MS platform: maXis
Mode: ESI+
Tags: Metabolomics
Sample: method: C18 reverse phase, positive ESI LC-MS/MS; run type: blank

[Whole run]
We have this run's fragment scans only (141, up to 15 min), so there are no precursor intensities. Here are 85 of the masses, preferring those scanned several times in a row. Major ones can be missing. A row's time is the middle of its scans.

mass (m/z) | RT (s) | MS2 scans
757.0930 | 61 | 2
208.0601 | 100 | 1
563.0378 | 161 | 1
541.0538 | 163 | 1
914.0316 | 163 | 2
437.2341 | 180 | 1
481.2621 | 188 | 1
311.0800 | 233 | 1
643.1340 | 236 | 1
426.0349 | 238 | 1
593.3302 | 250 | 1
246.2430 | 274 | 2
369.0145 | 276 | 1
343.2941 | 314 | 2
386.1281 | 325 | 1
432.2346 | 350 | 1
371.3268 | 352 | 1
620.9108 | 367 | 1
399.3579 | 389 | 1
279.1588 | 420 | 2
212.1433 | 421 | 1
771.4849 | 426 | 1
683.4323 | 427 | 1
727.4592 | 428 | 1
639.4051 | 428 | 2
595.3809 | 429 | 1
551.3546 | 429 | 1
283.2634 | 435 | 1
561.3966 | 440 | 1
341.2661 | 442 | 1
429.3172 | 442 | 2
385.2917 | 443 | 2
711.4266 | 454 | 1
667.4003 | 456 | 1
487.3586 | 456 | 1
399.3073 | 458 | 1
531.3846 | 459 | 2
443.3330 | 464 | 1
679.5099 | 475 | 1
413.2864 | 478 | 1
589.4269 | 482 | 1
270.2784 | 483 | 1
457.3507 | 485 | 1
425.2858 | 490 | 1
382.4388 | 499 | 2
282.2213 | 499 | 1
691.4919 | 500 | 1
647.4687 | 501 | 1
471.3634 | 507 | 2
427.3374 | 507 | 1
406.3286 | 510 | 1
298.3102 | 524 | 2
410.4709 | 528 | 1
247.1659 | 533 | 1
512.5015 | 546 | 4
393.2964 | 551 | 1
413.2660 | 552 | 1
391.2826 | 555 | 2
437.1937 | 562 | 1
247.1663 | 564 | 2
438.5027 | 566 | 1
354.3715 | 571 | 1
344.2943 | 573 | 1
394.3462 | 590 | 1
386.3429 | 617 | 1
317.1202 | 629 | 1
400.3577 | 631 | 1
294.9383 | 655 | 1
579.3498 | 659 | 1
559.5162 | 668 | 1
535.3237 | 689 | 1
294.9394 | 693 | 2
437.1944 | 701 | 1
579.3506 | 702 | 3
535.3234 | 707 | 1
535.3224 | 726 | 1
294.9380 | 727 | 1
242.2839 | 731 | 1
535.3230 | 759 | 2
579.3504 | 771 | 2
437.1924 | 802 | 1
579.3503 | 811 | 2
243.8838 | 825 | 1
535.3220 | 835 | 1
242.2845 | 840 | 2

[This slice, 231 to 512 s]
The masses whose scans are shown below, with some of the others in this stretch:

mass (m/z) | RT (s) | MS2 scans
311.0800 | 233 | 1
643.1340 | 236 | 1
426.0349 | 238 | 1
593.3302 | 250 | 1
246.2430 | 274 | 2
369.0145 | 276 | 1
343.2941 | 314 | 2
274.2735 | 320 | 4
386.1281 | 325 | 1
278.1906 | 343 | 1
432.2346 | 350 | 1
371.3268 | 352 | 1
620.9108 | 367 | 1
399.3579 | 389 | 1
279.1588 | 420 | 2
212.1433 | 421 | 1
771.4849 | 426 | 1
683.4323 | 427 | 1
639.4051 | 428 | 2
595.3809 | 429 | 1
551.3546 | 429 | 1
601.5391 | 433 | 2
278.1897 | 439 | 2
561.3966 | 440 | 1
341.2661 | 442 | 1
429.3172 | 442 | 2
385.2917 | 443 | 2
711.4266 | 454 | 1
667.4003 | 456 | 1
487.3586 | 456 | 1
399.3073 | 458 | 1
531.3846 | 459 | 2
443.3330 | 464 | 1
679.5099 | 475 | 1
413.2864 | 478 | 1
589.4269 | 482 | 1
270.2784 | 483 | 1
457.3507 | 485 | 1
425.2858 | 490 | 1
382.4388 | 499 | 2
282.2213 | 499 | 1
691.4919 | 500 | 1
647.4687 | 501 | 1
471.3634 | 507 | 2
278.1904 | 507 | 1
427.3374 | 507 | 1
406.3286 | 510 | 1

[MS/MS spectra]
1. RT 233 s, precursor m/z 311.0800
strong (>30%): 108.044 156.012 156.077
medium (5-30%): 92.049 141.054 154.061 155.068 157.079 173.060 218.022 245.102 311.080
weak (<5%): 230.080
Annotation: Likely Sulfadimethoxine, COc1cc(NS(=O)(=O)c2ccc(N)cc2)nc(OC)n1 (C12H14N4O4S, [M+H]+). Confidence 0.77. Class: Benzene and substituted derivatives.
Peak formulas, by exact mass:
- m/z 92.049 C6H6N+ from *c1ccc(N)cc1
- m/z 108.044 C6H6NO+
- m/z 141.054 C7H9O3+
- m/z 154.061 C6H8N3O2+ from *Nc1cc(OC)nc(OC)n1
- m/z 156.012 C6H6NO2S+ from *S(=O)(=O)c1ccc(N)cc1
- m/z 156.077 C6H10N3O2+ from *Nc1cc(OC)nc(OC)n1
- m/z 218.022 C6H8N3O4S+ from *S(=O)(=O)Nc1cc(OC)nc(OC)n1
- m/z 245.102 C12H13N4O2+ (loss of H2O2S)
- m/z 311.080 precursor
Ranked candidates for C12H14N4O4S [M+H]+:
- Sulfadimethoxine, COc1cc(NS(=O)(=O)c2ccc(N)cc2)nc(OC)n1 (77%)
- sulphamoprine, COc1cc(OC)nc(NS(=O)(=O)c2ccc(N)cc2)n1 (9%)
- Sulfadoxine, COc1ncnc(NS(=O)(=O)c2ccc(N)cc2)c1OC (5%)
- other (9%)

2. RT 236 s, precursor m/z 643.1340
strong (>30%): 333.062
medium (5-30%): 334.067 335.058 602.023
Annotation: Appears at about the same time as scan 1, and together they fit one molecule, C12H14N4O4S, as [M+H]+ there and [2M+Na]+ here. So this ion is probably C24H28N8NaO8S2+.

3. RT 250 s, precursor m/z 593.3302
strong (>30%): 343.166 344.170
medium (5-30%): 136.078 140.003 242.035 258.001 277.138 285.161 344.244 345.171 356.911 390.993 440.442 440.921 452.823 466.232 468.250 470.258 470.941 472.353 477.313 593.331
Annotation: Ion C33H45N4O6+, likely [M+H]+ of C33H44N4O6; structure open. Confidence 0.78. Class: Tetrapyrroles and derivatives. A better scan would help confirm this.
Peak formulas, by exact mass:
- m/z 277.138 C11H21N2O6+
- m/z 343.166 C19H23N2O4+
- m/z 344.244 C18H34NO5+
- m/z 466.232 C26H32N3O5+
- m/z 477.313 C30H41N2O3+
- m/z 593.331 precursor
Ranked candidates for C33H44N4O6 [M+H]+:
- CCC1=C(C)C(=O)NC1CC1=NC(=Cc2[nH]c(CC3NC(=O)C(CC)C3C)c(C)c2CCC(=O)O)C(CCC(=O)O)=C1C (in silico) (10%)
- CCC=C(C)C(Cc1[nH]c(C=C2N=C(CC3NC(=O)C(C)=C3CC)C(C)=C2CCC(=O)O)c(CCC(=O)O)c1C)NC=O (3%)
- other (87%)

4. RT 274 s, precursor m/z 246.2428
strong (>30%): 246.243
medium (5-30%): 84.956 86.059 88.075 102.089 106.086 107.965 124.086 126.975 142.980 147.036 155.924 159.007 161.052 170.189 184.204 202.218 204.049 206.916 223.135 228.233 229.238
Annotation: Ion formula probably C14H32NO2+.

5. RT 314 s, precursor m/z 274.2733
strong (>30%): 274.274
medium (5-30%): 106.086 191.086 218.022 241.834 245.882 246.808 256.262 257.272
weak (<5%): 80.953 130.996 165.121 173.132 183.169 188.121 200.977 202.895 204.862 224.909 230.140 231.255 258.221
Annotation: Ion formula probably C16H36NO2+.

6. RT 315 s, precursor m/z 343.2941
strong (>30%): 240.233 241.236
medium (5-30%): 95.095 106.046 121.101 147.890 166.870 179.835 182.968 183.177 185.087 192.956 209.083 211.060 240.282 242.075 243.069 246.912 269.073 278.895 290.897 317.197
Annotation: The ion is C19H39N2O3+. A better scan would help confirm this. Much of the strong signal is not assigned to this ion.

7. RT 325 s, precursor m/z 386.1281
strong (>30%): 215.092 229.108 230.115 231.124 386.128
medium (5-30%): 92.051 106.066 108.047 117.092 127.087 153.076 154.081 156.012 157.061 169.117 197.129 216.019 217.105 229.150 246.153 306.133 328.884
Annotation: Ion C18H20N5O3S+, likely [M+H]+ of C18H19N5O3S; structure open. Confidence 0.85.
Peak formulas, by exact mass:
- m/z 92.051 C6H6N+
- m/z 106.066 C7H8N+
- m/z 108.047 C3H10NOS+
- m/z 117.092 C6H13O2+
- m/z 127.087 C6H11N2O+
- m/z 156.012 C6H6NO2S+
- m/z 157.061 C6H9N2O3+
- m/z 215.092 C11H11N4O+
- m/z 216.019 C5H6N5O3S+
- m/z 217.105 C14H17S+
- m/z 229.108 C12H13N4O+
- m/z 231.124 C12H15N4O+
- m/z 306.133 C17H16N5O+ (loss of CH4O2S)
- m/z 386.128 precursor

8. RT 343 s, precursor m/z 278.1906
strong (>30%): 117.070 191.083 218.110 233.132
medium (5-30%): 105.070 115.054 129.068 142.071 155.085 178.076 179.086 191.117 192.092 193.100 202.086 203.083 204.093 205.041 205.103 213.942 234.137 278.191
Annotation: The ion is C20H24N+. Much of the strong signal is not assigned to this ion.

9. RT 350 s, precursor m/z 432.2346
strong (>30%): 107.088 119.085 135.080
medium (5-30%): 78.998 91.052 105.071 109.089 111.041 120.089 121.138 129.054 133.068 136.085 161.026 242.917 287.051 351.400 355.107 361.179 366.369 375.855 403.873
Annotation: Ion formula probably C22H35NNaO6+. Another ion of the same compound would help confirm this. Confidence 0.82.
Peak formulas, by exact mass:
- m/z 105.071 C8H9+
- m/z 111.041 C4H8NaO2+
- m/z 119.085 C9H11+
- m/z 129.054 C6H9O3+
- m/z 135.080 C9H11O+

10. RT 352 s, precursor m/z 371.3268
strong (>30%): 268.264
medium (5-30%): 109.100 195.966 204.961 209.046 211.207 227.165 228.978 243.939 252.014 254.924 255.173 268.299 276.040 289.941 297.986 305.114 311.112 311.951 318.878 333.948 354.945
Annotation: Ion formula probably C21H43N2O3+. Much of the strong signal is not assigned to this ion.

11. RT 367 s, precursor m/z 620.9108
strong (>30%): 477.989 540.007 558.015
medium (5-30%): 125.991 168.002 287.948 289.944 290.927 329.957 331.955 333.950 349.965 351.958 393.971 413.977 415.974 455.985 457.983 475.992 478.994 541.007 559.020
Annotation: Reads as inorganic or metal-containing ion. Confidence 0.80.

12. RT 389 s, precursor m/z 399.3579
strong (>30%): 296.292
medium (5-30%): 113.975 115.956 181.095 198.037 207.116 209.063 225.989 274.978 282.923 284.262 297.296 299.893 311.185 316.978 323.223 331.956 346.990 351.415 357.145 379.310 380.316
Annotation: Ion C23H47N2O3+, likely [M+H]+ of C23H46N2O3; structure open. Much of the strong signal is not assigned to this ion.

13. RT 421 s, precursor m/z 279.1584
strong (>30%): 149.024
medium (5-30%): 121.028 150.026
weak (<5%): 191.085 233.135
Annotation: Ion C16H23O4+, likely [M+H]+ of C16H22O4; structure open. Confidence 0.87. Class: Benzene and substituted derivatives.
Peak formulas, by exact mass:
- m/z 121.028 C7H5O2+
- m/z 149.024 C8H5O3+
- m/z 191.085 C15H11+
Ranked candidates for C16H22O4 [M+H]+:
- Dibutyl phthalate, CCCCOC(=O)c1ccccc1C(=O)OCCCC (26%)
- Diisobutyl phthalate, CC(C)COC(=O)c1ccccc1C(=O)OCC(C)C (10%)
- other (64%)

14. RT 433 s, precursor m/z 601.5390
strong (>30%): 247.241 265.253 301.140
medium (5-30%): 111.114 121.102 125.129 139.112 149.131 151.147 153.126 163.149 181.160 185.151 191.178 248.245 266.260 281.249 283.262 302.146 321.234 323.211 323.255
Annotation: Ion formula probably C36H73O6+. Much of the strong signal is not assigned to this ion.

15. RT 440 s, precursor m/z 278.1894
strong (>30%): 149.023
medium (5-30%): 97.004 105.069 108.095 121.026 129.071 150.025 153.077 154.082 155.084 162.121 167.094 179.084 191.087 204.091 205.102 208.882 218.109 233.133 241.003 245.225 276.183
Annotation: Ion formula probably C20H24N+. Much of the strong signal is not assigned to this ion.

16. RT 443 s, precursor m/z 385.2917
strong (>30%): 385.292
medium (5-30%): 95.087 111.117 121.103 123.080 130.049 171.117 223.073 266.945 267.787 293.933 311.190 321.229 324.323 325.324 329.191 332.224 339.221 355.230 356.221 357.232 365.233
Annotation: By mass alone: 171.117 C13H15+, 111.117 C8H15+. No formula scored well. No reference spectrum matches.

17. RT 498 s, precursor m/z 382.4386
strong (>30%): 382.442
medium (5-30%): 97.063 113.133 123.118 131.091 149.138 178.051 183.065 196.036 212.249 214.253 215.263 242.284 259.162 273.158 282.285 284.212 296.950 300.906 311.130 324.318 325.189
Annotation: Ion formula probably C26H56N+. A better scan would help confirm this.

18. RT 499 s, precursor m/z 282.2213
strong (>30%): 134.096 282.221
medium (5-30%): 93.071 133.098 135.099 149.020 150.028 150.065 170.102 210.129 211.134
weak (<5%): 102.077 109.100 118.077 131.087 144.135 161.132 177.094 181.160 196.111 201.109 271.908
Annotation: Tentatively DBDPA, CC(C)(C)c1ccc(Nc2ccc(C(C)(C)C)cc2)cc1 or a related isomer (C20H27N, [M+H]+). Confidence 0.56.
Peak formulas, by exact mass:
- m/z 131.087 C10H11+
- m/z 134.096 C9H12N+
- m/z 161.132 C12H17+
- m/z 196.111 C14H14N+ (loss of C6H14)
- m/z 210.129 C15H16N+ (loss of C5H12)
- m/z 282.221 precursor
Ranked candidates for C20H27N [M+H]+:
- DBDPA, CC(C)(C)c1ccc(Nc2ccc(C(C)(C)C)cc2)cc1 (45%)
- N-phenyl-4-(2,4,4-trimethylpentan-2-yl)aniline, CC(C)(C)CC(C)(C)c1ccc(Nc2ccccc2)cc1 (17%)
- other (38%)

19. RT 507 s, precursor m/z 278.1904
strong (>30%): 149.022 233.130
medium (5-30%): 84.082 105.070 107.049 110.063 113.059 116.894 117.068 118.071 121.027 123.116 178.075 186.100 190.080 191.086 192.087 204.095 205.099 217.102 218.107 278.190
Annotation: The ion is C20H24N+. Much of the strong signal is not assigned to this ion.

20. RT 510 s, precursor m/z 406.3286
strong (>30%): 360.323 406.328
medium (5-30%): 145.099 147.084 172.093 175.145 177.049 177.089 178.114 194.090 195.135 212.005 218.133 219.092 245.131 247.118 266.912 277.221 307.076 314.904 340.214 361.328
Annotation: The ion is C25H44NO3+. A better scan would help confirm this. Confidence 0.93.
Peak formulas, by exact mass:
- m/z 360.323 C24H42NO+ (loss of CH2O2)
- m/z 406.328 precursor
Ranked candidates for C25H43NO3 [M+H]+:
- 2-amino-3-(4-hexadecoxyphenyl)propanoic acid, CCCCCCCCCCCCCCCCOc1ccc(CC(N)C(=O)O)cc1 (12%)
- other (88%)

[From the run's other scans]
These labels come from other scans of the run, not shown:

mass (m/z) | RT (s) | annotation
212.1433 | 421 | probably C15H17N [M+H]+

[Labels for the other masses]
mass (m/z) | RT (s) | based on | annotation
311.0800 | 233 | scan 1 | likely Sulfadimethoxine, C12H14N4O4S [M+H]+, often an added standard
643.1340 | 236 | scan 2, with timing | probably [2M+Na]+ of the molecule that gives 311.0800 (likely Sulfadimethoxine), often an added standard
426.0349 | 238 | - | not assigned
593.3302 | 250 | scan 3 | probably C33H44N4O6 [M+H]+
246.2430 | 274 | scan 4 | tentatively C14H32NO2+
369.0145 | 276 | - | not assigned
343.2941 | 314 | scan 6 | probably C19H39N2O3+ (the spectrum may be mixed)
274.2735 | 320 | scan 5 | tentatively C16H36NO2+
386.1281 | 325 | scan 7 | probably C18H19N5O3S [M+H]+
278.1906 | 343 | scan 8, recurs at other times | probably C20H24N+ (the spectrum may be mixed) (perhaps background, or a peak's tail)
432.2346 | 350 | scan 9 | tentatively C22H35NNaO6+
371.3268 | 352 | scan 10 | tentatively C21H43N2O3+ (the spectrum may be mixed)
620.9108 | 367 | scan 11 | probably an inorganic or metal-containing ion
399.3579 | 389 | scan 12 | probably C23H46N2O3 [M+H]+ (the spectrum may be mixed)
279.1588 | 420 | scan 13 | probably C16H22O4 [M+H]+
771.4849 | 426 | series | probably an ethoxylated polymer, in a series 44.026 Da apart in neutral mass
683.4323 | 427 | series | probably an ethoxylated polymer, in a series 44.026 Da apart in neutral mass
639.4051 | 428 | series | probably an ethoxylated polymer, in a series 44.026 Da apart in neutral mass
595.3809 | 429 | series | probably an ethoxylated polymer, in a series 44.026 Da apart in neutral mass
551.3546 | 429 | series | probably an ethoxylated polymer, in a series 44.026 Da apart in neutral mass
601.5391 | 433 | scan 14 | tentatively C36H73O6+ (the spectrum may be mixed)
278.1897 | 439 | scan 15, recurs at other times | tentatively C20H24N+ (the spectrum may be mixed) (perhaps background, or a peak's tail)
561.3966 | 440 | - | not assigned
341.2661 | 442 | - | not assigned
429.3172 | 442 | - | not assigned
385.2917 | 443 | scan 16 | not assigned
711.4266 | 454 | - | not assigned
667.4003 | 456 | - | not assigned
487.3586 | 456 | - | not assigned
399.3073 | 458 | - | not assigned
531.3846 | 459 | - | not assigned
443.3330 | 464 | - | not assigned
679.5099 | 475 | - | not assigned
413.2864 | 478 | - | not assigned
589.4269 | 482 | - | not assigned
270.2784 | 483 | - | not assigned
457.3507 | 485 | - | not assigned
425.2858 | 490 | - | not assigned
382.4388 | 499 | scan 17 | tentatively C26H56N+
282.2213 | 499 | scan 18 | tentatively DBDPA or an isomer, C20H27N [M+H]+, usually a lab contaminant
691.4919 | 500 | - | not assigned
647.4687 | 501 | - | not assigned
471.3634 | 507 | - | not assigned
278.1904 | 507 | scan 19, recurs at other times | probably C20H24N+ (the spectrum may be mixed) (perhaps background, or a peak's tail)
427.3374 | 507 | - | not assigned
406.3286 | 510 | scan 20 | probably C25H44NO3+

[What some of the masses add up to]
- At 233 s, 2 masses probably come from one molecule, likely Sulfadimethoxine (C12H14N4O4S), often an added standard: 311.0800 [M+H]+ and 643.1340 [2M+Na]+.